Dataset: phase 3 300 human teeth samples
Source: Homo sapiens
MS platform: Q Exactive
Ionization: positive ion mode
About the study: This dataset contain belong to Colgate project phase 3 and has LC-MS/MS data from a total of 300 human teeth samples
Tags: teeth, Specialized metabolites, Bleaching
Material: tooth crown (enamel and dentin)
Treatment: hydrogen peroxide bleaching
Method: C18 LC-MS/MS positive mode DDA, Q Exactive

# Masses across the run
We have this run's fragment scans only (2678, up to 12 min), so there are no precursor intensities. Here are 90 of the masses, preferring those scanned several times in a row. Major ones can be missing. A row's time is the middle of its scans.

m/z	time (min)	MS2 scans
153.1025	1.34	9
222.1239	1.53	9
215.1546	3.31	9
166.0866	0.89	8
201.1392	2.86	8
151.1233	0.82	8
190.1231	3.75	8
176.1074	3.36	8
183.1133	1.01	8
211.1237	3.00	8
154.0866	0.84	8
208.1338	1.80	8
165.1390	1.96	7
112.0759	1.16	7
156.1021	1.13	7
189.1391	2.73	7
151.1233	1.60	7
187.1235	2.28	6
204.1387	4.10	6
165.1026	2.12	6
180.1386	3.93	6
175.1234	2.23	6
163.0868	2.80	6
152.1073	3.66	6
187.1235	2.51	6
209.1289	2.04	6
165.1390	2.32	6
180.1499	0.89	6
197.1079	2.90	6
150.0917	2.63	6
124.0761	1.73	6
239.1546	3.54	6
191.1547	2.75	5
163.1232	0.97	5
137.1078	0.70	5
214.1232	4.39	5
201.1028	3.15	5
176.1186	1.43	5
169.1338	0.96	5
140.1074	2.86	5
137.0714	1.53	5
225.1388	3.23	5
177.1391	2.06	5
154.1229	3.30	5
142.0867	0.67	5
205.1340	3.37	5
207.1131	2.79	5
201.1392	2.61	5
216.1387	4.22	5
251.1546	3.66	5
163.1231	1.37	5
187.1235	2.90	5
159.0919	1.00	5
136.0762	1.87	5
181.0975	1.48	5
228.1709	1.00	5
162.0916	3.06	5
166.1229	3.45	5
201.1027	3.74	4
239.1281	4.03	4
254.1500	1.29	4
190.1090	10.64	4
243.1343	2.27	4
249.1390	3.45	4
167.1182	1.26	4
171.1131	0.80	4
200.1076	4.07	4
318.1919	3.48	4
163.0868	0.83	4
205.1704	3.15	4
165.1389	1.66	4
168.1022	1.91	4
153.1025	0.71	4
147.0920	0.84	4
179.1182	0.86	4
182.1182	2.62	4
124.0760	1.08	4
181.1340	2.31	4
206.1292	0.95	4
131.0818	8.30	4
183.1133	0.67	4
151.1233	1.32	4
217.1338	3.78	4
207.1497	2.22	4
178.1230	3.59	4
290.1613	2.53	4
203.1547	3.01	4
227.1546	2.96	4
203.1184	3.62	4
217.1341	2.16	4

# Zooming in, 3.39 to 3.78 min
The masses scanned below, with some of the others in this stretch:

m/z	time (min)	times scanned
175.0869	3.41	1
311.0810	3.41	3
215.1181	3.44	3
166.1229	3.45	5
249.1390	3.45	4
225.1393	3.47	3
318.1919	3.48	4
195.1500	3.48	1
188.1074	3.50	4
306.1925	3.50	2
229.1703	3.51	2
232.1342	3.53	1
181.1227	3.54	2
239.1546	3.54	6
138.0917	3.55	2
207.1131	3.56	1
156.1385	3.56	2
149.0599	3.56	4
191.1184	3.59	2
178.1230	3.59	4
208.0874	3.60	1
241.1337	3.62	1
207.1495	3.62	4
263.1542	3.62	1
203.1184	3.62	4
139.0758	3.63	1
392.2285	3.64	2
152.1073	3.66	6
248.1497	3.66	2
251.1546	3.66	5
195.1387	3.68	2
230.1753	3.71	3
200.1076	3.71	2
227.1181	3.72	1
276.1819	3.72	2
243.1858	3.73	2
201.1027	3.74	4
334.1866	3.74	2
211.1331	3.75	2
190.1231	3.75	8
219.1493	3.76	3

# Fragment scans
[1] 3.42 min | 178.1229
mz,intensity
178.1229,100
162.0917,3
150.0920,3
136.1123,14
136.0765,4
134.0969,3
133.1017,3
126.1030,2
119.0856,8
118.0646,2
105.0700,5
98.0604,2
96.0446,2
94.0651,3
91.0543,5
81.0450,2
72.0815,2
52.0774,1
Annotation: The ion is C11H16NO+. Confidence 1.00.
Annotated peaks:
  72.0815 C4H10N+
  91.0543 C7H7+ (loss of C4H9NO)
  94.0651 C6H8N+ (loss of C5H8O)
  96.0446 C5H6NO+ (loss of C6H10)
  98.0604 C5H8NO+ (loss of C6H8)
  105.0700 C8H9+ (loss of C3H7NO)
  118.0646 C8H8N+ (loss of C3H8O)
  119.0856 C9H11+ (loss of C2H5NO)
  133.1017 C10H13+ (loss of CH3NO)
  134.0969 C9H12N+ (loss of C2H4O)
  136.0765 C8H10NO+ (loss of C3H6)
  136.1123 C9H14N+ (loss of C2H2O)
  150.0920 C9H12NO+ (loss of C2H4)
  162.0917 C10H12NO+ (loss of CH4)
  178.1229 C11H16NO+ (precursor)

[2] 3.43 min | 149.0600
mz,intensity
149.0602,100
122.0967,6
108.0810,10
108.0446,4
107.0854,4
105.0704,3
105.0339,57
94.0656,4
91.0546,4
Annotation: Tentatively Cinnamic acid, O=C(O)C=Cc1ccccc1 (C9H8O2, [M+H]+). Confidence 0.56.
Annotated peaks:
  91.0546 C7H7+ (loss of C2H2O2)
  105.0339 C7H5O+ (loss of C2H4O)
  105.0704 C8H9+ (loss of CO2)
  149.0602 C9H9O2+ (precursor)
Possible structures for C9H8O2 [M+H]+ (probability):
  Cinnamic acid, O=C(O)C=Cc1ccccc1 0.56
  Vinyl benzoate, C=COC(=O)c1ccccc1 0.14
  not listed 0.30

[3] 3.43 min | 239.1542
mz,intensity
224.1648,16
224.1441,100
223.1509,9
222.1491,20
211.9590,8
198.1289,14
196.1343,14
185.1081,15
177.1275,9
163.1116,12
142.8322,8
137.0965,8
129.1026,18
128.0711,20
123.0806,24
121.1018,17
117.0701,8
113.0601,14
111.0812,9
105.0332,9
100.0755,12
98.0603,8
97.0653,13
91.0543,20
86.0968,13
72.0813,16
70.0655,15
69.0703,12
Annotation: By mass alone: 121.1018 C9H13+, 117.0701 C9H9+, 91.0543 C7H7+, 86.0968 C5H12N+, 72.0813 C4H10N+, 70.0655 C4H8N+, 69.0703 C5H9+. Formula candidates: C16H19N2+, score 0.20. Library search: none.

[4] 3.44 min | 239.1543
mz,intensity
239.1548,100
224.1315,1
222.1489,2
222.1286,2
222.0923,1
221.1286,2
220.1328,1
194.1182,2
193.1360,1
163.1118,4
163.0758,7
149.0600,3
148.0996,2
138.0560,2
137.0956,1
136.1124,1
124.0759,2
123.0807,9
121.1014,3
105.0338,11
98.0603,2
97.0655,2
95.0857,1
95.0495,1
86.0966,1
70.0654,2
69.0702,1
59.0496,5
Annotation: Precursor loses NH3 to 222.1286. By mass alone: 95.0857 C7H11+, 86.0966 C5H12N+, 59.0496 C3H7O+. No formula scored well. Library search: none.

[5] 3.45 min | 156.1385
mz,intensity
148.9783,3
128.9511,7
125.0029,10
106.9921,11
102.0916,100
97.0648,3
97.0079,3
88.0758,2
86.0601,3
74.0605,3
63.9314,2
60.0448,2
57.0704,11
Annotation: The ion is C9H18NO+. Confidence 0.97.
Annotated peaks:
  57.0704 C4H9+ (loss of C5H9NO)
  102.0916 C5H12NO+ (loss of C4H6)

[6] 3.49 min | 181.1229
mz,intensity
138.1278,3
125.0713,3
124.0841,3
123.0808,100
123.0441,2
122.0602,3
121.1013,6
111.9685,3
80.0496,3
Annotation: Likely formula C11H16O2 ([M+H]+, ion C11H17O2+). Confidence 0.95.
Annotated peaks:
  121.1013 C9H13+ (loss of C2H4O2)
  123.0808 C8H11O+ (loss of C3H6O)
Possible structures for C11H16O2 [M+H]+ (probability):
  3,4,4-trimethyl-5-(2-oxopropyl)cyclopent-2-en-1-one, CC(=O)CC1C(=O)C=C(C)C1(C)C 0.07
  3-methyl-2-(3-oxobutyl)cyclohex-2-en-1-one, CC(=O)CCC1=C(C)CCCC1=O 0.06
  not listed 0.87

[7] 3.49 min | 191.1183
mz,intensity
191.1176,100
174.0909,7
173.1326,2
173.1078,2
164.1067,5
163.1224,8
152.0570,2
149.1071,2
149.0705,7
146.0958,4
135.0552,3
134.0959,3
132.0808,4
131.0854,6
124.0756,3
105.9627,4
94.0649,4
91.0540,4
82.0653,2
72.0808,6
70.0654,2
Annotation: Likely formula C11H14N2O ([M+H]+, ion C11H15N2O+). Confidence 0.72.
Annotated peaks:
  70.0654 C4H8N+
  72.0808 C4H10N+
  82.0653 C5H8N+
  91.0540 C7H7+
  94.0649 C6H8N+ (loss of C5H7NO)
  124.0756 C7H10NO+ (loss of C4H5N)
  131.0854 C10H11+ (loss of CH4N2O)
  132.0808 C9H10N+ (loss of C2H5NO)
  134.0959 C9H12N+ (loss of C2H3NO)
  135.0552 C7H7N2O+ (loss of C4H8)
  146.0958 C10H12N+ (loss of CH3NO)
  149.0705 C8H9N2O+ (loss of C3H6)
  149.1071 C9H13N2+ (loss of C2H2O)
  163.1224 C10H15N2+ (loss of CO)
  164.1067 C10H14NO+ (loss of HCN)
  173.1078 C11H13N2+ (loss of H2O)
  174.0909 C11H12NO+ (loss of NH3)
  191.1176 C11H15N2O+ (precursor)
Possible structures for C11H14N2O [M+H]+ (probability):
  6-[(Z)-but-2-enylidene]-5-prop-2-enylidenepiperazin-2-one, C=CC=C1NCC(=O)NC1=CC=CC 0.17
  CC(C)=C1NC(=O)C(C#N)=C1C(C)C 0.03
  not listed 0.80

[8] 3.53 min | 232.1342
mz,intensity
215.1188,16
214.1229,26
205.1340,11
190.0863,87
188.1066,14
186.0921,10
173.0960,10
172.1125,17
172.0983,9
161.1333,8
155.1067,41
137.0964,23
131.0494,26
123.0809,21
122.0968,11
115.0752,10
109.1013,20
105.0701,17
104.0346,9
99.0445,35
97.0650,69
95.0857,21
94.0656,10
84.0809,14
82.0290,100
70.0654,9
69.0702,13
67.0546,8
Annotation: The ion is C14H18NO2+. Confidence 0.91.
Annotated peaks:
  67.0546 C5H7+
  69.0702 C5H9+
  70.0654 C4H8N+
  82.0290 C4H4NO+
  84.0809 C5H10N+
  94.0656 C6H8N+
  95.0857 C7H11+
  97.0650 C6H9O+
  99.0445 C5H7O2+
  105.0701 C8H9+
  109.1013 C8H13+
  115.0752 C6H11O2+
  122.0968 C8H12N+
  123.0809 C8H11O+
  131.0494 C9H7O+
  137.0964 C9H13O+ (loss of C5H5NO)
  155.1067 C9H15O2+ (loss of C5H3N)
  161.1333 C12H17+ (loss of C2HNO2)
  172.1125 C12H14N+ (loss of C2H4O2)
  173.0960 C12H13O+ (loss of C2H5NO)
  186.0921 C12H12NO+ (loss of C2H6O)
  188.1066 C12H14NO+ (loss of C2H4O)
  190.0863 C11H12NO2+ (loss of C3H6)
  214.1229 C14H16NO+ (loss of H2O)

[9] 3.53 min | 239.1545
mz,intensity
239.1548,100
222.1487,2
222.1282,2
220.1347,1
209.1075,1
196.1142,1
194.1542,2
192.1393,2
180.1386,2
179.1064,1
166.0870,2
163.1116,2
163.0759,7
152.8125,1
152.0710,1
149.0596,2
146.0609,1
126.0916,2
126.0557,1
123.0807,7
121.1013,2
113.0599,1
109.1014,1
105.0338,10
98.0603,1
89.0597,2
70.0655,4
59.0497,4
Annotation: Precursor loses NH3 to 222.1282. By mass alone: 121.1013 C9H13+, 109.1014 C8H13+, 59.0497 C3H7O+. No formula scored well. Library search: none.

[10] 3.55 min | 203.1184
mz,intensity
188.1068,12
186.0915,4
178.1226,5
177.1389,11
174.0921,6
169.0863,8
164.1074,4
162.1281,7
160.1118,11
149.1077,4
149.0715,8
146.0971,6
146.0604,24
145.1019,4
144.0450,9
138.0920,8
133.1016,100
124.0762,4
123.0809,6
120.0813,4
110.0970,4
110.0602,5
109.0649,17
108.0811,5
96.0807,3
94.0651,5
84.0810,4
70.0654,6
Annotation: Tentative composition C12H15N2O+. This scan alone may not settle the call. Confidence 0.87.
Annotated peaks:
  70.0654 C4H8N+
  94.0651 C6H8N+
  108.0811 C7H10N+ (loss of C5H5NO)
  109.0649 C7H9O+ (loss of C5H6N2)
  110.0602 C6H8NO+ (loss of C6H7N)
  123.0809 C8H11O+ (loss of C4H4N2)
  133.1016 C10H13+ (loss of C2H2N2O)
  138.0920 C8H12NO+ (loss of C4H3N)
  144.0450 C9H6NO+ (loss of C3H9N)
  145.1019 C11H13+ (loss of CH2N2O)
  146.0604 C9H8NO+ (loss of C3H7N)
  146.0971 C10H12N+ (loss of C2H3NO)
  149.0715 C8H9N2O+ (loss of C4H6)
  160.1118 C11H14N+ (loss of HNCO)
  164.1074 C10H14NO+ (loss of C2HN)
  174.0921 C11H12NO+ (loss of CH3N)

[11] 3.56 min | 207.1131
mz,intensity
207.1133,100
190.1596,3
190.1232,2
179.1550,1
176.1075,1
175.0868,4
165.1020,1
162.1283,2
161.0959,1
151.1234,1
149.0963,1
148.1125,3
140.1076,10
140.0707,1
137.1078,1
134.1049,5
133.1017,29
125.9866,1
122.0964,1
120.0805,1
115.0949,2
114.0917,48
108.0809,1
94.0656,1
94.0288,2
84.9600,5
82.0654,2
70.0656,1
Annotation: The ion is C11H15N2O2+. Confidence 0.99.
Annotated peaks:
  82.0654 C5H8N+
  94.0288 C5H4NO+
  114.0917 C6H12NO+ (loss of C5H3NO)
  133.1017 C10H13+ (loss of CH2N2O2)
  140.1076 C8H14NO+ (loss of C3HNO)
  148.1125 C10H14N+ (loss of CHNO2)
  175.0868 C10H11N2O+ (loss of CH4O)
  207.1133 C11H15N2O2+ (precursor)
Possible structures for C11H16N2O3 [M+H-H2O]+ (probability):
  COC1CC(CO)N(C(=O)c2ccc[nH]2)C1 0.21
  not listed 0.79

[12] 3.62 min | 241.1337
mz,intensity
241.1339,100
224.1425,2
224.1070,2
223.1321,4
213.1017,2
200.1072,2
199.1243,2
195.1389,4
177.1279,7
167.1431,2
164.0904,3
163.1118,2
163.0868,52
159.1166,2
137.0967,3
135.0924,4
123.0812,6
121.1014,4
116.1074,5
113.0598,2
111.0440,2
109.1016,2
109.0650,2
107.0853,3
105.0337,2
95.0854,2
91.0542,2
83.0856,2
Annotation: The ion is C15H17N2O+. Confidence 0.99.
Annotated peaks:
  83.0856 C6H11+
  91.0542 C7H7+
  105.0337 C7H5O+
  107.0853 C8H11+
  121.1014 C9H13+
  123.0812 C8H11O+
  135.0924 C8H11N2+
  137.0967 C9H13O+
  163.0868 C9H11N2O+ (loss of C6H6)
  224.1070 C15H14NO+ (loss of NH3)
  241.1339 C15H17N2O+ (precursor)

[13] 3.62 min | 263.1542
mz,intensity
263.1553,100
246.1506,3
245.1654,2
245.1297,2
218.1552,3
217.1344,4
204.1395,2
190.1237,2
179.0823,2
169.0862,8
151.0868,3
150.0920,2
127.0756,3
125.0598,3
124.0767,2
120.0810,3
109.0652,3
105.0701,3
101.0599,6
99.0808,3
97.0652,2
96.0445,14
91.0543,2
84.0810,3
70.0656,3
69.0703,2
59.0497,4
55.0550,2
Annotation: By mass alone: 127.0756 C7H11O2+, 105.0701 C8H9+, 101.0599 C5H9O2+, 99.0808 C6H11O+, 97.0652 C6H9O+, 91.0543 C7H7+, 84.0810 C5H10N+, 70.0656 C4H8N+, 69.0703 C5H9+, 59.0497 C3H7O+. No formula scored well. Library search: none.

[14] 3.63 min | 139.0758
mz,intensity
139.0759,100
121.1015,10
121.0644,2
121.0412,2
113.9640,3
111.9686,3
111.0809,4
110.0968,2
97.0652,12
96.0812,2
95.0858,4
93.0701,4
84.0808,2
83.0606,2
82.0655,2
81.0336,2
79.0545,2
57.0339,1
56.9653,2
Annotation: Precursor loses CO to 111.0809, C2H2O to 97.0652, CO2 to 95.0858, CH2O2 to 93.0701. By mass alone: 111.0809 C7H11O+, 97.0652 C6H9O+, 95.0858 C7H11+, 93.0701 C7H9+, 83.0606 C4H7N2+, 82.0655 C5H8N+, 81.0336 C5H5O+, 79.0545 C6H7+, 57.0339 C3H5O+. No formula scored well. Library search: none.

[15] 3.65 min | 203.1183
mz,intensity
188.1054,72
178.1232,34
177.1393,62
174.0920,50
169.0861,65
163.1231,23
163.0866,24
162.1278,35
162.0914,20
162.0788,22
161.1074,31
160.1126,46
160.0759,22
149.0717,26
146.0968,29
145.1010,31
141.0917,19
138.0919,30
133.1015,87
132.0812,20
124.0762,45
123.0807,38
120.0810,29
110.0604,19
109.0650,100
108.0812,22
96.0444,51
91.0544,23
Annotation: Tentative composition C12H15N2O+. This scan alone may not settle the call. Confidence 0.86.
Annotated peaks:
  91.0544 C7H7+
  96.0444 C5H6NO+
  108.0812 C7H10N+ (loss of C5H5NO)
  109.0650 C7H9O+ (loss of C5H6N2)
  110.0604 C6H8NO+ (loss of C6H7N)
  120.0810 C8H10N+ (loss of C4H5NO)
  123.0807 C8H11O+ (loss of C4H4N2)
  124.0762 C7H10NO+ (loss of C5H5N)
  132.0812 C9H10N+ (loss of C3H5NO)
  133.1015 C10H13+ (loss of C2H2N2O)
  138.0919 C8H12NO+ (loss of C4H3N)
  145.1010 C11H13+ (loss of CH2N2O)
  146.0968 C10H12N+ (loss of C2H3NO)
  149.0717 C8H9N2O+ (loss of C4H6)
  160.0759 C10H10NO+ (loss of C2H5N)
  160.1126 C11H14N+ (loss of HNCO)
  161.1074 C10H13N2+ (loss of C2H2O)
  162.0788 C9H10N2O+•
  162.0914 C10H12NO+ (loss of C2H3N)
  163.0866 C9H11N2O+ (loss of C3H4)
  174.0920 C11H12NO+ (loss of CH3N)
Possible structures for C12H14N2O [M+H]+ (probability):
  2-(3,4-dimethylphenyl)-5-methyl-4H-pyrazol-3-one, CC1=NN(c2ccc(C)c(C)c2)C(=O)C1 0.26
  not listed 0.74

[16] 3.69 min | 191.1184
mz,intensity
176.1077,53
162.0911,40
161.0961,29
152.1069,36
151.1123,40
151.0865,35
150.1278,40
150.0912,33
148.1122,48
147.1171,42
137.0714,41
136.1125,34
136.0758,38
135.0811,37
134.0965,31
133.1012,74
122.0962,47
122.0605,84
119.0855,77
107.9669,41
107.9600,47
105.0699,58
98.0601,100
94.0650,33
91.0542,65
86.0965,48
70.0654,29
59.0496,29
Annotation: Tentative composition C11H15N2O+. This scan alone may not settle the call. Confidence 0.78.
Annotated peaks:
  59.0496 C3H7O+
  70.0654 C4H8N+
  86.0965 C5H12N+
  91.0542 C7H7+
  94.0650 C6H8N+ (loss of C5H7NO)
  98.0601 C5H8NO+ (loss of C6H7N)
  105.0699 C8H9+ (loss of C3H6N2O)
  119.0855 C9H11+ (loss of C2H4N2O)
  122.0605 C7H8NO+ (loss of C4H7N)
  122.0962 C8H12N+ (loss of C3H3NO)
  133.1012 C10H13+ (loss of CH2N2O)
  134.0965 C9H12N+ (loss of C2H3NO)
  135.0811 C9H11O+ (loss of C2H4N2)
  136.0758 C8H10NO+ (loss of C3H5N)
  136.1125 C9H14N+ (loss of C2HNO)
  137.0714 C7H9N2O+ (loss of C4H6)
  148.1122 C10H14N+ (loss of HNCO)
  150.0912 C9H12NO+ (loss of C2H3N)
  151.0865 C8H11N2O+ (loss of C3H4)
  151.1123 C10H15O+ (loss of CN2)
  152.1069 C9H14NO+ (loss of C2HN)
  162.0911 C10H12NO+ (loss of CH3N)

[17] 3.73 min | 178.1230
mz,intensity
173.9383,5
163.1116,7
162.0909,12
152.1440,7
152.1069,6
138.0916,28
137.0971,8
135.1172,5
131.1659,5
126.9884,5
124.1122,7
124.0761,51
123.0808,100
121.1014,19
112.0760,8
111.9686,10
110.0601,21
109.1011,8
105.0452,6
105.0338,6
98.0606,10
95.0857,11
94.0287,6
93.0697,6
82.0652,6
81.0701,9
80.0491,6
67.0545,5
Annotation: Likely formula C11H15NO ([M+H]+, ion C11H16NO+). Confidence 0.72.
Annotated peaks:
  67.0545 C5H7+
  80.0491 C5H6N+ (loss of C6H10O)
  81.0701 C6H9+ (loss of C5H7NO)
  82.0652 C5H8N+ (loss of C6H8O)
  93.0697 C7H9+ (loss of C4H7NO)
  94.0287 C5H4NO+ (loss of C6H12)
  95.0857 C7H11+ (loss of C4H5NO)
  98.0606 C5H8NO+ (loss of C6H8)
  105.0338 C7H5O+ (loss of C4H11N)
  109.1011 C8H13+ (loss of C3H3NO)
  110.0601 C6H8NO+ (loss of C5H8)
  112.0760 C6H10NO+ (loss of C5H6)
  121.1014 C9H13+ (loss of C2H3NO)
  123.0808 C8H11O+ (loss of C3H5N)
  124.0761 C7H10NO+ (loss of C4H6)
  124.1122 C8H14N+ (loss of C3H2O)
  135.1172 C10H15+ (loss of HNCO)
  137.0971 C9H13O+ (loss of C2H3N)
  138.0916 C8H12NO+ (loss of C3H4)
  152.1069 C9H14NO+ (loss of C2H2)
  162.0909 C10H12NO+ (loss of CH4)

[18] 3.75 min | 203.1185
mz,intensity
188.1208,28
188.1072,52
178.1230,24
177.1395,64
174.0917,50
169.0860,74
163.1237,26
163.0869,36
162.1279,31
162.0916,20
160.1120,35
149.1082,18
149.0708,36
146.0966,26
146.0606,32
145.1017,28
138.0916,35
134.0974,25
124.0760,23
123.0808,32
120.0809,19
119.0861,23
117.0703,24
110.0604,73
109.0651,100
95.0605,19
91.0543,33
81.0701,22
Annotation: Likely formula C12H14N2O ([M+H]+, ion C12H15N2O+). This scan alone may not settle the call. Confidence 0.77.
Annotated peaks:
  81.0701 C6H9+
  91.0543 C7H7+
  95.0605 C5H7N2+
  109.0651 C7H9O+ (loss of C5H6N2)
  110.0604 C6H8NO+ (loss of C6H7N)
  117.0703 C9H9+ (loss of C3H6N2O)
  119.0861 C9H11+ (loss of C3H4N2O)
  120.0809 C8H10N+ (loss of C4H5NO)
  123.0808 C8H11O+ (loss of C4H4N2)
  124.0760 C7H10NO+ (loss of C5H5N)
  134.0974 C9H12N+ (loss of C3H3NO)
  138.0916 C8H12NO+ (loss of C4H3N)
  145.1017 C11H13+ (loss of CH2N2O)
  146.0606 C9H8NO+ (loss of C3H7N)
  146.0966 C10H12N+ (loss of C2H3NO)
  149.0708 C8H9N2O+ (loss of C4H6)
  149.1082 C9H13N2+ (loss of C3H2O)
  160.1120 C11H14N+ (loss of HNCO)
  162.0916 C10H12NO+ (loss of C2H3N)
  163.0869 C9H11N2O+ (loss of C3H4)
  174.0917 C11H12NO+ (loss of CH3N)

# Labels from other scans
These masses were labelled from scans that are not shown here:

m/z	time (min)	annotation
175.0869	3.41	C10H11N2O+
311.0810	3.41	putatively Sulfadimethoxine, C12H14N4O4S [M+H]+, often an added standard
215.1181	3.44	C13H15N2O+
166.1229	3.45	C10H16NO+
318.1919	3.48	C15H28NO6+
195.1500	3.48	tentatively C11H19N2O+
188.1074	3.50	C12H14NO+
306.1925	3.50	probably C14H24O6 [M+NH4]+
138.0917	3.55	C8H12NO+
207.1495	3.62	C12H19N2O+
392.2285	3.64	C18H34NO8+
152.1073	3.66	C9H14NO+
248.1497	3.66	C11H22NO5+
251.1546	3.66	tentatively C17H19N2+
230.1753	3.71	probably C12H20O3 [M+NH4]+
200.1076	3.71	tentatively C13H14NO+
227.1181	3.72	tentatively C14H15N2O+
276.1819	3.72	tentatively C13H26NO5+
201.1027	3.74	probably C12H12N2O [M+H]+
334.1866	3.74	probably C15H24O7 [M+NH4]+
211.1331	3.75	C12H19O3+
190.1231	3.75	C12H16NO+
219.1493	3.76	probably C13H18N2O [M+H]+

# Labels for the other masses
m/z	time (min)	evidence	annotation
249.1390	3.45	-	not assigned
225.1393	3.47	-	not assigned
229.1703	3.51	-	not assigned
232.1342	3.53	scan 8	C14H18NO2+
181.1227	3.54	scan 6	probably C11H16O2 [M+H]+
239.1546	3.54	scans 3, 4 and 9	not assigned
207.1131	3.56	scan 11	C11H15N2O2+
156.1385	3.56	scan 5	C9H18NO+
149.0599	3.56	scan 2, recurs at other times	tentatively Cinnamic acid, C9H8O2 [M+H]+ (perhaps background, or a peak's tail)
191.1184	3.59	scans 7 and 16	probably C11H14N2O [M+H]+
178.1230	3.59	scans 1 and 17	probably C11H15NO [M+H]+
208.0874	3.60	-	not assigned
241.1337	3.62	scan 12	C15H17N2O+
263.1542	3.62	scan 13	not assigned
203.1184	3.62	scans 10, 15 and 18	probably C12H14N2O [M+H]+
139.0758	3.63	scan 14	not assigned
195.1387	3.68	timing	probably [M+H-H2O]+ of the molecule that gives 230.1753 (C12H20O3)
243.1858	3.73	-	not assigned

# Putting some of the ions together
- At 3.71 min, 2 masses probably come from one molecule, C12H20O3: 230.1753 [M+NH4]+ and 195.1387 [M+H-H2O]+.